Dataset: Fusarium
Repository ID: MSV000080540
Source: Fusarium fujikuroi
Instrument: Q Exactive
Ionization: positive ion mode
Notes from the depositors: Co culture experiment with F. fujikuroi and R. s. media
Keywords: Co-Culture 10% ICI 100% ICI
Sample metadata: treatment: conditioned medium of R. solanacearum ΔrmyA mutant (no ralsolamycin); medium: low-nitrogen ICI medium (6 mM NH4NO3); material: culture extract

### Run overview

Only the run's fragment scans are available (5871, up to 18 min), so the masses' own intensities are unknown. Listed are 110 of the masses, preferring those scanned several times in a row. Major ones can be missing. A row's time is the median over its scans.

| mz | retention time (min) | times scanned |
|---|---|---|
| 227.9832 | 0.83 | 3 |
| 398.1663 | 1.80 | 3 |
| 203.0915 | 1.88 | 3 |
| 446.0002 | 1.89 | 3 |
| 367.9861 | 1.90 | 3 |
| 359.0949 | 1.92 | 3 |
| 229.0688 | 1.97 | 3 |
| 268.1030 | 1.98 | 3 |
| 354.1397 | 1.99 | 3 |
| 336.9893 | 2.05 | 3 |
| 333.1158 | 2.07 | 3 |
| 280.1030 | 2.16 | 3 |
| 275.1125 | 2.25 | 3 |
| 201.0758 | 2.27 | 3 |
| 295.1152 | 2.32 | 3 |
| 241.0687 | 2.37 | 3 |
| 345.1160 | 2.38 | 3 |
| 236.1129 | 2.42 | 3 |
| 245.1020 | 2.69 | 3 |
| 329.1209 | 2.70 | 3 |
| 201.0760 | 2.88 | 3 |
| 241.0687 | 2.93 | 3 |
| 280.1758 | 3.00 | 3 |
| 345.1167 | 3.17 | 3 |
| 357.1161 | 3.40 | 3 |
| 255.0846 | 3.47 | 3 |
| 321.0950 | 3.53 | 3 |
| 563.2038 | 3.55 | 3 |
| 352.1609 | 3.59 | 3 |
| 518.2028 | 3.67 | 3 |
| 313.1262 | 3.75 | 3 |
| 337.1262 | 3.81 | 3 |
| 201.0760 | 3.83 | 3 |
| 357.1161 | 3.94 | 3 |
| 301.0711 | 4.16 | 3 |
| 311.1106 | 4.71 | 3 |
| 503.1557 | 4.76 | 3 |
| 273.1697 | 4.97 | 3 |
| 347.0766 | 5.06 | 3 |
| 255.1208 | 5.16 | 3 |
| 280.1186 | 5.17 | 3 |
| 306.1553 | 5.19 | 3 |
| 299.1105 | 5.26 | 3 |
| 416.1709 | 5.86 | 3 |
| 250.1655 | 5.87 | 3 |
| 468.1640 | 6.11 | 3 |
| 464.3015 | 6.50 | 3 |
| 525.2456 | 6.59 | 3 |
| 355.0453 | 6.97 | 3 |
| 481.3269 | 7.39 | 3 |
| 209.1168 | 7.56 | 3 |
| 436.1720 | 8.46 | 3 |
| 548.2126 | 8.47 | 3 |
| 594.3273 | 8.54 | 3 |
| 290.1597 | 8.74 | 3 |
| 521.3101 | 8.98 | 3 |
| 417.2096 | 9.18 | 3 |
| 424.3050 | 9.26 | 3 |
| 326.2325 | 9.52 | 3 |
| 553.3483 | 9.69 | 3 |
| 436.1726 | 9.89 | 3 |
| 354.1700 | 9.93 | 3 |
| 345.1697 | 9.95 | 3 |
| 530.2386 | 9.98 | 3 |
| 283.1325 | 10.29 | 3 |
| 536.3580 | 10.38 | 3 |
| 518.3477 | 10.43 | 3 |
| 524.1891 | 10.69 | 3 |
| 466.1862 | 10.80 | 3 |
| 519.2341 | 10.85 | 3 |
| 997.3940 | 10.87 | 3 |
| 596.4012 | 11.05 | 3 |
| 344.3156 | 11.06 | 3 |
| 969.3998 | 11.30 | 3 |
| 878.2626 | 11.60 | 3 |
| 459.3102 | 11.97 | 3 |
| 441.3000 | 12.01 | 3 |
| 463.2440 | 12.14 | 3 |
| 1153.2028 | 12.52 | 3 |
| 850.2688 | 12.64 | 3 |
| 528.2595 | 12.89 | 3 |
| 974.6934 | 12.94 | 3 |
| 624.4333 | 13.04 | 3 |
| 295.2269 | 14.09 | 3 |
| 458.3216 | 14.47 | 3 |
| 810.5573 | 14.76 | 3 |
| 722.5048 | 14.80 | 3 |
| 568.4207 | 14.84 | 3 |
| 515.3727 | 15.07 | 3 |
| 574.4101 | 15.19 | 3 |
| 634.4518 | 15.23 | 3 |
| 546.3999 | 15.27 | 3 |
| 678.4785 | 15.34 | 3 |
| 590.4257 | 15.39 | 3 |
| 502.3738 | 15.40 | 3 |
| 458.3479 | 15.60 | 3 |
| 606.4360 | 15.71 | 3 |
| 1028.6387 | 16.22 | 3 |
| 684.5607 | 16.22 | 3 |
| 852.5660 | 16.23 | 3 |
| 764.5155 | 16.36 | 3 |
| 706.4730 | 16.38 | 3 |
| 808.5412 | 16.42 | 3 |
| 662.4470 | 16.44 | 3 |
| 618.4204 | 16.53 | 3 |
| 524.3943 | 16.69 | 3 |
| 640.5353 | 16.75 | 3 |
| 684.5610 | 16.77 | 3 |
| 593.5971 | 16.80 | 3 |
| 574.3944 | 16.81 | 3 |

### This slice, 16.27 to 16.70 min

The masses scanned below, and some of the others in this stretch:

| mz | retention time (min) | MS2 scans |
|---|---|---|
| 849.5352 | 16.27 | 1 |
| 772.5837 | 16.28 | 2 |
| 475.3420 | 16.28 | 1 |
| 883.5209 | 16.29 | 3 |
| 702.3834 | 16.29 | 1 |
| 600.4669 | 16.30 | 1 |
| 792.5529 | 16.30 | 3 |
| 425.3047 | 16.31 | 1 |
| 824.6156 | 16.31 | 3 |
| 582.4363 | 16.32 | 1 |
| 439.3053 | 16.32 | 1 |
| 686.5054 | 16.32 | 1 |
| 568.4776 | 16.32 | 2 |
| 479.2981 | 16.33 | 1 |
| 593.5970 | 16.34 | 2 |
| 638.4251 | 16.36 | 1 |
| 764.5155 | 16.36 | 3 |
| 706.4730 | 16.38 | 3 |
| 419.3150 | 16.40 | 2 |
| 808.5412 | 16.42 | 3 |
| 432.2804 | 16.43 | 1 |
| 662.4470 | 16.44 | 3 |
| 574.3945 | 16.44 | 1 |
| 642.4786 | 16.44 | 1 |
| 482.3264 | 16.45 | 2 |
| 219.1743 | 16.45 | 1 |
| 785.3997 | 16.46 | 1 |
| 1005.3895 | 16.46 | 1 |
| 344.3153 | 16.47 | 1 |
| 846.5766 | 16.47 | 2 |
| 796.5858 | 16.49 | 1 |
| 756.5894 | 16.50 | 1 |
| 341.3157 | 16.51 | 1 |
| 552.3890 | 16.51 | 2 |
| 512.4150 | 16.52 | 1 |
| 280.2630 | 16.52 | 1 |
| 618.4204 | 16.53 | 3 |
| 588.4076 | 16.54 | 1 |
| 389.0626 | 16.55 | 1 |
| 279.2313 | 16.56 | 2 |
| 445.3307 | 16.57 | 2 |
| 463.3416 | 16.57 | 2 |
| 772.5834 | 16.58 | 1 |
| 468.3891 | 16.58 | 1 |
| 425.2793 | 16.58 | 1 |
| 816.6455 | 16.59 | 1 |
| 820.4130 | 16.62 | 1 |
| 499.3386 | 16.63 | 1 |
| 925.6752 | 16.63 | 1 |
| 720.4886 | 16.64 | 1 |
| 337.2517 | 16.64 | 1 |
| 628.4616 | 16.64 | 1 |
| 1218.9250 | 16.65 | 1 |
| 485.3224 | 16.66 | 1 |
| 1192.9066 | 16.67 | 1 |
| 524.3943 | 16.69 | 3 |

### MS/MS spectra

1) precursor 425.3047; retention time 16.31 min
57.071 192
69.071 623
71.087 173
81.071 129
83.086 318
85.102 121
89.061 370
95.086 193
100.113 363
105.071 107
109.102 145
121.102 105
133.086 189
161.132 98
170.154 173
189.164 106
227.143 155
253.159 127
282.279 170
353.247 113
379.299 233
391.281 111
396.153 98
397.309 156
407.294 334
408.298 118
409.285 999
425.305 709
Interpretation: Best ion formula, uncertain: C28H41O3+. May be an in-source fragment.
Annotated peaks:
  69.071 C5H9+
  71.087 C5H11+
  81.071 C6H9+
  83.086 C6H11+
  85.102 C6H13+
  95.086 C7H11+
  105.071 C8H9+
  109.102 C8H13+
  121.102 C9H13+
  161.132 C12H17+
  189.164 C14H21+
  227.143 C16H19O+ (loss of C12H22O2)
  253.159 C18H21O+ (loss of C10H20O2)
  379.299 C27H39O+ (loss of CH2O2)
  425.305 precursor

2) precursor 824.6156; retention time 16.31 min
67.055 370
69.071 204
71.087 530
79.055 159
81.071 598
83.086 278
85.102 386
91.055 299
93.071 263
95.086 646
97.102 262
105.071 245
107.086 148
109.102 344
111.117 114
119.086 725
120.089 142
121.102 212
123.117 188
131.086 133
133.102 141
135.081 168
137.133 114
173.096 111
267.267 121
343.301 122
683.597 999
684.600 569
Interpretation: Composition C47H87NO8P+; not identified further. Likely class: Glycerophospholipids.
Annotated peaks:
  67.055 C5H7+
  69.071 C5H9+
  71.087 C5H11+
  79.055 C6H7+
  81.071 C6H9+
  83.086 C6H11+
  85.102 C6H13+
  91.055 C7H7+
  93.071 C7H9+
  95.086 C7H11+
  97.102 C7H13+
  105.071 C8H9+
  107.086 C8H11+
  109.102 C8H13+
  111.117 C8H15+
  119.086 C9H11+
  121.102 C9H13+
  123.117 C9H15+
  131.086 C10H11+
  133.102 C10H13+
  135.081 C9H11O+
  137.133 C10H17+
  173.096 C12H13O+
  343.301 C24H39O+
  683.597 C45H79O4+ (loss of C2H8NO4P)

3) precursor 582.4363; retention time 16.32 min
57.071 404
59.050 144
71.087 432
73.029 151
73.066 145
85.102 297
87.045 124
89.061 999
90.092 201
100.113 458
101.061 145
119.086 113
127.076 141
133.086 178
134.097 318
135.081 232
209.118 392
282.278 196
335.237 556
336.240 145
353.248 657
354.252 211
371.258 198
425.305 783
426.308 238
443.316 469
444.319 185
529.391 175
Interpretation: Composition C33H60NO7+; not identified further.
Annotated peaks:
  57.071 C4H9+
  59.050 C3H7O+
  71.087 C5H11+
  73.029 C3H5O2+
  73.066 C4H9O+
  85.102 C6H13+
  87.045 C4H7O2+
  101.061 C5H9O2+
  119.086 C9H11+
  127.076 C7H11O2+
  135.081 C9H11O+
  209.118 C12H17O3+
  529.391 C33H53O5+ (loss of 2 H2O + NH3)

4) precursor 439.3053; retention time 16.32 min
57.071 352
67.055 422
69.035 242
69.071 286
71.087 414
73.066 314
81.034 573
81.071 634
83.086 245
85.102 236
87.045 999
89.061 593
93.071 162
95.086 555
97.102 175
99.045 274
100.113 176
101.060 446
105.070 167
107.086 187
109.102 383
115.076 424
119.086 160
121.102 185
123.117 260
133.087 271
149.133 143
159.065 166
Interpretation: Small ions: 149.133 C11H17+, 133.087 C6H13O3+, 123.117 C9H15+, 121.102 C9H13+, 119.086 C9H11+, 115.076 C6H11O2+, 109.102 C8H13+, 107.086 C8H11+, 105.070 C8H9+, 101.060 C5H9O2+, 100.113 C6H14N+, 99.045 C5H7O2+, 97.102 C7H13+, 95.086 C7H11+, 89.061 C4H9O2+, 87.045 C4H7O2+, 85.102 C6H13+, 83.086 C6H11+, 81.071 C6H9+, 81.034 C5H5O+, 73.066 C4H9O+, 71.087 C5H11+, 69.035 C4H5O+. Commonly read as 133.087 (polyethylene glycol unit), 89.061 (polyethylene glycol unit), though other structures fit.

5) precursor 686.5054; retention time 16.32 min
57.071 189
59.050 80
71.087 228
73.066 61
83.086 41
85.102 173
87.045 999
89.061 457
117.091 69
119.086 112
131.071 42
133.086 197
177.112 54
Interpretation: Likely formula C34H68O12 ([M+NH4]+, ion C34H72NO12+).
Annotated peaks:
  57.071 C4H9+
  59.050 C3H7O+
  71.087 C5H11+
  73.066 C4H9O+
  83.086 C6H11+
  85.102 C6H13+
  87.045 C4H7O2+
  89.061 C4H9O2+
  117.091 C6H13O2+
  119.086 C9H11+
  131.071 C6H11O3+
  133.086 C6H13O3+
  177.112 C8H17O4+
Ranked candidates for C34H68O12 [M+NH4]+:
  0.43 CCCCCCCCCCCCOCCOCCOCCOCCOCCOCCOCCOCCOCCOCCOC(C)=O
  0.04 CCCCCCCCCCCCOCCOCCOCCOCCOCCOCCOCCOCCOCCOCCC(=O)OC
  0.53 something else

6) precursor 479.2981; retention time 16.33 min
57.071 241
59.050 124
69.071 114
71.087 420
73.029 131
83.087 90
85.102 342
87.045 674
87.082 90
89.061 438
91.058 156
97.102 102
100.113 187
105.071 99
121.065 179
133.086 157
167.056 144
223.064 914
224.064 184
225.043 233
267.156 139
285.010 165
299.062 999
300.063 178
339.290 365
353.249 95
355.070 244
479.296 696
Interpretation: Small ions: 121.065 C8H9O+, 105.071 C8H9+, 100.113 C6H14N+, 97.102 C7H13+, 89.061 C4H9O2+, 87.082 C5H11O+, 87.045 C4H7O2+, 85.102 C6H13+, 83.087 C6H11+, 71.087 C5H11+. Commonly read as 89.061 (polyethylene glycol unit), though other structures fit.

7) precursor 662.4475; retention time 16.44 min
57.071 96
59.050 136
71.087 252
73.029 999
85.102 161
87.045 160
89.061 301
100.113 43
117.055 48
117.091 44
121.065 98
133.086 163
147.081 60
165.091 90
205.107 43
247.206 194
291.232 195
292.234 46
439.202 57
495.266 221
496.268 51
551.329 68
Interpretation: Likely formula C34H60O11 ([M+NH4]+, ion C34H64NO11+).
Annotated peaks:
  57.071 C4H9+
  59.050 C3H7O+
  71.087 C5H11+
  73.029 C3H5O2+
  85.102 C6H13+
  87.045 C4H7O2+
  89.061 C4H9O2+
  117.055 C5H9O3+
  117.091 C6H13O2+
  121.065 C8H9O+
  133.086 C6H13O3+
  147.081 C10H11O+
  165.091 C10H13O2+
  205.107 C9H17O5+
  247.206 C17H27O+
  291.232 C19H31O2+
Ranked candidates for C34H60O11 [M+NH4]+:
  0.18 CCCCCCCCCc1ccc(OCCOCCOCCOCCOCCOCCOCCOCCOCCC(=O)O)cc1
  0.07 CCCCCCCCCc1ccc(OCCOCCOCCOCCOCCOCCOCCOCCOCC(=O)OC)cc1
  0.03 CCCCCCCCCc1ccc(OCCOCCOCCOCCOCCOCCOCCOCCOCCOC=O)cc1 (in silico)
  0.72 something else

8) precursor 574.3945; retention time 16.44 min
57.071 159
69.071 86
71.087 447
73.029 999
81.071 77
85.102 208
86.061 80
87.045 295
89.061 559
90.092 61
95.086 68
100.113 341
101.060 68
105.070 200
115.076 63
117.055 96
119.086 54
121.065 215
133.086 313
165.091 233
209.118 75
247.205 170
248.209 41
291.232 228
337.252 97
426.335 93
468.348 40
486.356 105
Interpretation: Composition C30H56NO9+; not identified further.
Annotated peaks:
  57.071 C4H9+
  69.071 C5H9+
  71.087 C5H11+
  73.029 C3H5O2+
  81.071 C6H9+
  85.102 C6H13+
  87.045 C4H7O2+
  89.061 C4H9O2+
  95.086 C7H11+
  101.060 C5H9O2+
  105.070 C8H9+
  115.076 C6H11O2+
  117.055 C5H9O3+
  119.086 C9H11+
  121.065 C8H9O+
  133.086 C6H13O3+
  165.091 C10H13O2+
  209.118 C12H17O3+
  291.232 C19H31O2+

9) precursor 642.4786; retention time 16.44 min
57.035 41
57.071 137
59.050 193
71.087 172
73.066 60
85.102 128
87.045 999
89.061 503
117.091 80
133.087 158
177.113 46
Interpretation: Formula candidates: C32H68NO11+ 0.18. Small ions: 133.087 C6H13O3+, 117.091 C6H13O2+, 89.061 C4H9O2+, 87.045 C4H7O2+, 85.102 C6H13+, 73.066 C4H9O+. Commonly read as 133.087 (polyethylene glycol unit), 89.061 (polyethylene glycol unit), though other structures fit.

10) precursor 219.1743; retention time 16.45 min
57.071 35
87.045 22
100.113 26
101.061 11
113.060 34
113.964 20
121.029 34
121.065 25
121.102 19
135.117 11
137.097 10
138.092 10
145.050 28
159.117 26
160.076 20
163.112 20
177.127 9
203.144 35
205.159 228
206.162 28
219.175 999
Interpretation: Composition C15H23O+; not identified further.
Annotated peaks:
  57.071 C4H9+ (loss of C11H14O)
  121.065 C8H9O+ (loss of C7H14)
  121.102 C9H13+ (loss of C6H10O)
  135.117 C10H15+ (loss of C5H8O)
  137.097 C9H13O+ (loss of C6H10)
  159.117 C12H15+ (loss of C3H8O)
  163.112 C11H15O+ (loss of C4H8)
  177.127 C12H17O+ (loss of C3H6)
  203.144 C14H19O+ (loss of CH4)
  205.159 C14H21O+ (loss of CH2)
  219.175 precursor
Ranked candidates:
  0.18 2,6-di-tert-butyl-4-methoxyphenol, COc1cc(C(C)(C)C)c(O)c(C(C)(C)C)c1 as [M+H-H2O]+
  0.09 3,5-Di-tert-butyl-4-hydroxybenzyl alcohol, CC(C)(C)c1cc(CO)cc(C(C)(C)C)c1O as [M+H-H2O]+
  0.04 3,5-Di-tert-butylbenzaldehyde, CC(C)(C)c1cc(C=O)cc(C(C)(C)C)c1 as [M+H]+
  0.69 something else

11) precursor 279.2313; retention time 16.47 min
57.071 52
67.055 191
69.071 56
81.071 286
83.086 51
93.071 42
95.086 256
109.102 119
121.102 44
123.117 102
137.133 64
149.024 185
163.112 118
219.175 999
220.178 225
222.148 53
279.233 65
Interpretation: Composition C18H31O2+; not identified further.
Annotated peaks:
  57.071 C4H9+
  67.055 C5H7+
  69.071 C5H9+
  81.071 C6H9+ (loss of C12H22O2)
  83.086 C6H11+ (loss of C12H20O2)
  93.071 C7H9+ (loss of C11H22O2)
  95.086 C7H11+ (loss of C11H20O2)
  109.102 C8H13+ (loss of C10H18O2)
  121.102 C9H13+ (loss of C9H18O2)
  123.117 C9H15+ (loss of C9H16O2)
  137.133 C10H17+ (loss of C8H14O2)
  163.112 C11H15O+ (loss of C7H16O)
  219.175 C15H23O+ (loss of C3H8O)
  279.233 precursor

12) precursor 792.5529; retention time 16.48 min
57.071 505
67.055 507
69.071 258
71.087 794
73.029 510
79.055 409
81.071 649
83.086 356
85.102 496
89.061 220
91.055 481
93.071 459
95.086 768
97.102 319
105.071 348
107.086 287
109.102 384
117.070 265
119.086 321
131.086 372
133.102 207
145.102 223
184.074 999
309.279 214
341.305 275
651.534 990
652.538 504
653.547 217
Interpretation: Composition C45H79NO8P+; not identified further.
Annotated peaks:
  57.071 C4H9+
  67.055 C5H7+
  69.071 C5H9+
  71.087 C5H11+
  73.029 C3H5O2+
  79.055 C6H7+
  81.071 C6H9+
  83.086 C6H11+
  85.102 C6H13+
  91.055 C7H7+
  93.071 C7H9+
  95.086 C7H11+
  97.102 C7H13+
  105.071 C8H9+
  107.086 C8H11+
  109.102 C8H13+
  117.070 C9H9+
  119.086 C9H11+
  131.086 C10H11+
  133.102 C10H13+
  145.102 C11H13+
  184.074 C5H15NO4P+
  309.279 C20H37O2+
  341.305 C21H41O3+

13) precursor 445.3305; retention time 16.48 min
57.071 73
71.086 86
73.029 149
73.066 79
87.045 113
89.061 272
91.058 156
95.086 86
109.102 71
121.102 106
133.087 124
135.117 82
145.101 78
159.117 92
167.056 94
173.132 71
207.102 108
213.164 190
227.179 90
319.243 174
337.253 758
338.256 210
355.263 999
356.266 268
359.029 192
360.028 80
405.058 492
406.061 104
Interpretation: Composition C28H45O4+; not identified further. Some main peaks are unassigned, so the spectrum may be mixed.

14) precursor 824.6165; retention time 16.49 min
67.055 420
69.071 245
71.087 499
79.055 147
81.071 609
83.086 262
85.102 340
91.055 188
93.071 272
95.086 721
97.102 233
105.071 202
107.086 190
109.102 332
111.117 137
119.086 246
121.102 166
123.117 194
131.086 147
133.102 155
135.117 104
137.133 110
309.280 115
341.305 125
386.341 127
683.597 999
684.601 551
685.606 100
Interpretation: Composition C47H87NO8P+; not identified further. Likely class: Glycerophospholipids.
Annotated peaks:
  67.055 C5H7+
  69.071 C5H9+
  71.087 C5H11+
  79.055 C6H7+
  81.071 C6H9+
  83.086 C6H11+
  85.102 C6H13+
  91.055 C7H7+
  93.071 C7H9+
  95.086 C7H11+
  97.102 C7H13+
  105.071 C8H9+
  107.086 C8H11+
  109.102 C8H13+
  111.117 C8H15+
  119.086 C9H11+
  121.102 C9H13+
  123.117 C9H15+
  131.086 C10H11+
  133.102 C10H13+
  135.117 C10H15+
  137.133 C10H17+
  309.280 C20H37O2+
  341.305 C21H41O3+
  683.597 C45H79O4+ (loss of C2H8NO4P)

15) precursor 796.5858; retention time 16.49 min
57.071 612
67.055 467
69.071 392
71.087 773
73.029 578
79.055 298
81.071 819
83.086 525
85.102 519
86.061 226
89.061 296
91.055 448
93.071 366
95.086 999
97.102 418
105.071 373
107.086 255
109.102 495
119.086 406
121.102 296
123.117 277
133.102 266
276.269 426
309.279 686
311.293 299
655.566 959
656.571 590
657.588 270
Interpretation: PE 40:4, C45H82NO8P, [M+H]+; phosphatidylethanolamine by its class-specific fragments.
Annotated peaks:
  57.071 C4H9+
  67.055 C5H7+
  69.071 C5H9+
  71.087 C5H11+
  73.029 C3H5O2+
  79.055 C6H7+
  81.071 C6H9+
  83.086 C6H11+
  85.102 C6H13+
  86.061 C4H8NO+
  91.055 C7H7+
  93.071 C7H9+
  95.086 C7H11+
  97.102 C7H13+
  105.071 C8H9+
  107.086 C8H11+
  109.102 C8H13+
  119.086 C9H11+
  121.102 C9H13+
  123.117 C9H15+
  133.102 C10H13+
  276.269 C19H34N+
  309.279 C20H37O2+
  655.566 C43H75O4+ (loss of C2H8NO4P)

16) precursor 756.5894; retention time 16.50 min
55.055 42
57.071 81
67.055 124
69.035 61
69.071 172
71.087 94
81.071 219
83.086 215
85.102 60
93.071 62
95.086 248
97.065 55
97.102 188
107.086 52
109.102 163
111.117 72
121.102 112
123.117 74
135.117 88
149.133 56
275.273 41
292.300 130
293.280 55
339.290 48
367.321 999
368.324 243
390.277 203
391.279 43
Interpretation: Likely formula C43H82NO7P ([M+H]+, ion C43H83NO7P+).
Annotated peaks:
  57.071 C4H9+
  67.055 C5H7+
  69.035 C4H5O+
  69.071 C5H9+
  71.087 C5H11+
  81.071 C6H9+
  83.086 C6H11+
  85.102 C6H13+
  93.071 C7H9+
  95.086 C7H11+
  97.065 C6H9O+
  97.102 C7H13+
  107.086 C8H11+
  109.102 C8H13+
  111.117 C8H15+
  121.102 C9H13+
  123.117 C9H15+
  135.117 C10H15+
  149.133 C11H17+
  275.273 C20H35+
  292.300 C20H38N+
  339.290 C21H39O3+
  367.321 C23H43O3+
  390.277 C20H41NO4P+

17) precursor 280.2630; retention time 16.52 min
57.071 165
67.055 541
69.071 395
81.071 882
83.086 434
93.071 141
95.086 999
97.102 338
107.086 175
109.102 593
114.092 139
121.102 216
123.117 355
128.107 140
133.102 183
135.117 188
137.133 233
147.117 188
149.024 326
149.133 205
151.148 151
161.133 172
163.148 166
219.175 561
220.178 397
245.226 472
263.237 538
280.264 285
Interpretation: Tentatively the lipid FA 18:2 amide (C18H33NO, [M+H]+).
Annotated peaks:
  57.071 C4H9+
  67.055 C5H7+
  69.071 C5H9+
  81.071 C6H9+ (loss of C12H25NO)
  83.086 C6H11+ (loss of C12H23NO)
  93.071 C7H9+ (loss of C11H25NO)
  95.086 C7H11+ (loss of C11H23NO)
  97.102 C7H13+ (loss of C11H21NO)
  107.086 C8H11+ (loss of C10H23NO)
  109.102 C8H13+ (loss of C10H21NO)
  114.092 C6H12NO+ (loss of C12H22)
  121.102 C9H13+ (loss of C9H21NO)
  123.117 C9H15+ (loss of C9H19NO)
  128.107 C7H14NO+ (loss of C11H20)
  133.102 C10H13+
  135.117 C10H15+ (loss of C8H19NO)
  137.133 C10H17+ (loss of C8H17NO)
  147.117 C11H15+
  149.133 C11H17+ (loss of C7H17NO)
  151.148 C11H19+ (loss of C7H15NO)
  163.148 C12H19+ (loss of C6H15NO)
  245.226 C18H29+ (loss of H2O + NH3)
  263.237 C18H31O+ (loss of NH3)
  280.264 precursor

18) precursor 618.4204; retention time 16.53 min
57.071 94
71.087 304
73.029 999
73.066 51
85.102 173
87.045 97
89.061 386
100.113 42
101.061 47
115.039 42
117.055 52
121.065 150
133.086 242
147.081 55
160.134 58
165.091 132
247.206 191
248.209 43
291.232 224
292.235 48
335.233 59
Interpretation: Best ion formula, uncertain: C32H60NO10+.
Annotated peaks:
  57.071 C4H9+
  71.087 C5H11+
  73.029 C3H5O2+
  73.066 C4H9O+
  85.102 C6H13+
  87.045 C4H7O2+
  89.061 C4H9O2+
  101.061 C5H9O2+
  115.039 C5H7O3+
  117.055 C5H9O3+
  121.065 C8H9O+
  133.086 C6H13O3+
  147.081 C10H11O+
  160.134 C8H18NO2+
  165.091 C10H13O2+
  247.206 C17H27O+
  291.232 C19H31O2+

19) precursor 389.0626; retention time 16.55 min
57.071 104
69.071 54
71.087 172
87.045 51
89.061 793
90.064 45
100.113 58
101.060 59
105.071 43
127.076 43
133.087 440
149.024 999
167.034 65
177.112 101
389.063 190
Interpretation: Formula candidates: C18H17N2O4S2+ 0.50. If right, neutral C18H16N2O4S2, [M+H]+. Under C18H17N2O4S2+: fragment formulas: 167.034 C8H7O4+, 149.024 C8H5O3+, 127.076 C7H11O2+, 105.071 C8H9+, 101.060 C5H9O2+, 87.045 C4H7O2+, 69.071 C5H9+.

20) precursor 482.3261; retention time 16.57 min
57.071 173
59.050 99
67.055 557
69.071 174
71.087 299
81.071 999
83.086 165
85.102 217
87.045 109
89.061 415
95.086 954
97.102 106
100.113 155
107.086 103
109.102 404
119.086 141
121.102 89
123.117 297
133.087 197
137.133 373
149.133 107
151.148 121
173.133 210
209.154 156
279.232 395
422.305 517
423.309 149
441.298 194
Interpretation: Mass differences fit C2H4O2 to 422.305. Small ions: 173.133 C13H17+, 151.148 C11H19+, 149.133 C11H17+, 137.133 C10H17+, 133.087 C6H13O3+, 123.117 C9H15+, 121.102 C9H13+, 119.086 C9H11+, 109.102 C8H13+, 107.086 C8H11+, 100.113 C6H14N+, 97.102 C7H13+, 95.086 C7H11+, 89.061 C4H9O2+, 87.045 C4H7O2+, 85.102 C6H13+, 83.086 C6H11+, 81.071 C6H9+. Commonly read as 133.087 (polyethylene glycol unit), 89.061 (polyethylene glycol unit), though other structures fit.

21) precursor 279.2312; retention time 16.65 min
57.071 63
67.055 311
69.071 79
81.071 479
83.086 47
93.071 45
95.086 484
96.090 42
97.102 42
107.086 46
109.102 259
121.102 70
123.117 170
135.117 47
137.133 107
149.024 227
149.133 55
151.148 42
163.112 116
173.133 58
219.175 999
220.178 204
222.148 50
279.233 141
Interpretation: Composition C18H31O2+; not identified further.
Annotated peaks:
  57.071 C4H9+
  67.055 C5H7+
  69.071 C5H9+
  81.071 C6H9+ (loss of C12H22O2)
  83.086 C6H11+ (loss of C12H20O2)
  93.071 C7H9+ (loss of C11H22O2)
  95.086 C7H11+ (loss of C11H20O2)
  97.102 C7H13+ (loss of C11H18O2)
  107.086 C8H11+ (loss of C10H20O2)
  109.102 C8H13+ (loss of C10H18O2)
  121.102 C9H13+ (loss of C9H18O2)
  123.117 C9H15+ (loss of C9H16O2)
  135.117 C10H15+ (loss of C8H16O2)
  137.133 C10H17+ (loss of C8H14O2)
  149.133 C11H17+ (loss of C7H14O2)
  151.148 C11H19+ (loss of C7H12O2)
  163.112 C11H15O+ (loss of C7H16O)
  219.175 C15H23O+ (loss of C3H8O)
  279.233 precursor

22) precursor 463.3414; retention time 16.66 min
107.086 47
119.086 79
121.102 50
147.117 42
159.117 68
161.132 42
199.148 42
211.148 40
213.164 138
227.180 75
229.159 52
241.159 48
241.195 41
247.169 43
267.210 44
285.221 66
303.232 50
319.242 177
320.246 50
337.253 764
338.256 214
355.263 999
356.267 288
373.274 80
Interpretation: Likely formula C28H46O5 ([M+H]+, ion C28H47O5+). Some main peaks are unassigned, so the spectrum may be mixed.

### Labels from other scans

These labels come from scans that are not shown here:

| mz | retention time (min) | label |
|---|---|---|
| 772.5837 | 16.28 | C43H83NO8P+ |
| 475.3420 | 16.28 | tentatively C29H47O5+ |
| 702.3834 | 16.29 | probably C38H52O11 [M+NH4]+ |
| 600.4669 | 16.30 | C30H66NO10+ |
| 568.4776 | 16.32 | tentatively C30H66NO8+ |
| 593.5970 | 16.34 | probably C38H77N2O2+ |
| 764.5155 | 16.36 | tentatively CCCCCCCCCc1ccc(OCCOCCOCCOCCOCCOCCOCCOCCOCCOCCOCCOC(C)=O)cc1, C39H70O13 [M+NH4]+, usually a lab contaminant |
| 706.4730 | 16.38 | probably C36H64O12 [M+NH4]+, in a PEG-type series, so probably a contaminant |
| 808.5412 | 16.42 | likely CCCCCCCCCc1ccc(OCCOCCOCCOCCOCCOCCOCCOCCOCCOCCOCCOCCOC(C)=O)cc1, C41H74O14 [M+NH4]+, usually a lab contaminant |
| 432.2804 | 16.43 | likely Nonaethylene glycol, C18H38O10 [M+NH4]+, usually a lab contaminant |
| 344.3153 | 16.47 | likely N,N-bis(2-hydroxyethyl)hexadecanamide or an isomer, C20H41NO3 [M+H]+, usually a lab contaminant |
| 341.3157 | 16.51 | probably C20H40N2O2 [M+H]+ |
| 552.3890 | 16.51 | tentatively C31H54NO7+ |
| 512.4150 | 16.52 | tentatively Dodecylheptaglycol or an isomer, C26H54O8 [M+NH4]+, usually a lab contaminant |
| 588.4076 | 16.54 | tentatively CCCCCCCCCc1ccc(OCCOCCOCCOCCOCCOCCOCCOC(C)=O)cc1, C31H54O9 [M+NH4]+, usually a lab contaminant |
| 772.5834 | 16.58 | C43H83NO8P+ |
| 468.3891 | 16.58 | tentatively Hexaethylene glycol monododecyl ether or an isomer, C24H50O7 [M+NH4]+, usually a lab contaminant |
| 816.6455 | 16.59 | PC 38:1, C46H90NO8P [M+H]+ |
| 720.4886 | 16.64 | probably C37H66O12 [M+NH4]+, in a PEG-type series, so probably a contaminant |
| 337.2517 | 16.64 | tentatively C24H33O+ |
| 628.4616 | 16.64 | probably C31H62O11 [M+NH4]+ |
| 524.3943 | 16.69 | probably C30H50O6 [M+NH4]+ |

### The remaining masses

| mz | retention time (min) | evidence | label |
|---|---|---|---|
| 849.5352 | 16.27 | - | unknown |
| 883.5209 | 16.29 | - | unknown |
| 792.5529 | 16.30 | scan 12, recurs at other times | C45H79NO8P+ (perhaps background, or a peak's tail) |
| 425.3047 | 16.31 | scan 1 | tentatively C28H41O3+ |
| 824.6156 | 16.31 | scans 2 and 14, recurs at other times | C47H87NO8P+ (perhaps background, or a peak's tail) |
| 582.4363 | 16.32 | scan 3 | C33H60NO7+ |
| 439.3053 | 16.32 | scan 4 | unknown |
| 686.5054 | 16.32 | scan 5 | probably C34H68O12 [M+NH4]+ |
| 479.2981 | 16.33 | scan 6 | unknown |
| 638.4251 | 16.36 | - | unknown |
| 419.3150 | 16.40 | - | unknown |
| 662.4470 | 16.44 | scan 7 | probably C34H60O11 [M+NH4]+, in a PEG-type series, so probably a contaminant |
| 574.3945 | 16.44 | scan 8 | C30H56NO9+ |
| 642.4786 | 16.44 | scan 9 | unknown |
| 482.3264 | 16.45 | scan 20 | unknown |
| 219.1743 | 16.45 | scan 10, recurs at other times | C15H23O+ (perhaps background, or a peak's tail) |
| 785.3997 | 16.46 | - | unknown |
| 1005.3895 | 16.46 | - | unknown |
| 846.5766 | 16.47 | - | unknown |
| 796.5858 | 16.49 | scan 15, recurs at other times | PE 40:4, C45H82NO8P [M+H]+ (perhaps background, or a peak's tail) |
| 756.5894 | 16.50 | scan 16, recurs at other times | probably C43H82NO7P [M+H]+ (perhaps background, or a peak's tail) |
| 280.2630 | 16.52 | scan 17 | tentatively FA 18:2 amide, C18H33NO [M+H]+ |
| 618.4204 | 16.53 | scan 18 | tentatively C32H60NO10+, in a PEG-type series, so probably a contaminant |
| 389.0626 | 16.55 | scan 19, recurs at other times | unknown (perhaps background, or a peak's tail) |
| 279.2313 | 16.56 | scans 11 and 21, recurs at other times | C18H31O2+ (perhaps background, or a peak's tail) |
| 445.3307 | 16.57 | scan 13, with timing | probably [M+H-H2O]+ of the molecule that gives 463.3416 (C28H46O5) |
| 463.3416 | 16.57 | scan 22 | probably C28H46O5 [M+H]+ (the spectrum may be mixed) |
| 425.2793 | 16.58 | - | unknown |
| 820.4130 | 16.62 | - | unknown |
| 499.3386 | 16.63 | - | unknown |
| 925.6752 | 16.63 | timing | probably [2M+H]+ of the molecule that gives 463.3416 (C28H46O5) |
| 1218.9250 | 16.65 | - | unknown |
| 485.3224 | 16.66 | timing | probably [M+Na]+ of the molecule that gives 463.3416 (C28H46O5) |
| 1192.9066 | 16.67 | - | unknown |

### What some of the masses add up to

- At 16.57 min, 4 masses probably come from one molecule, C28H46O5: 463.3416 [M+H]+, 485.3224 [M+Na]+, 445.3307 [M+H-H2O]+ and 925.6752 [2M+H]+.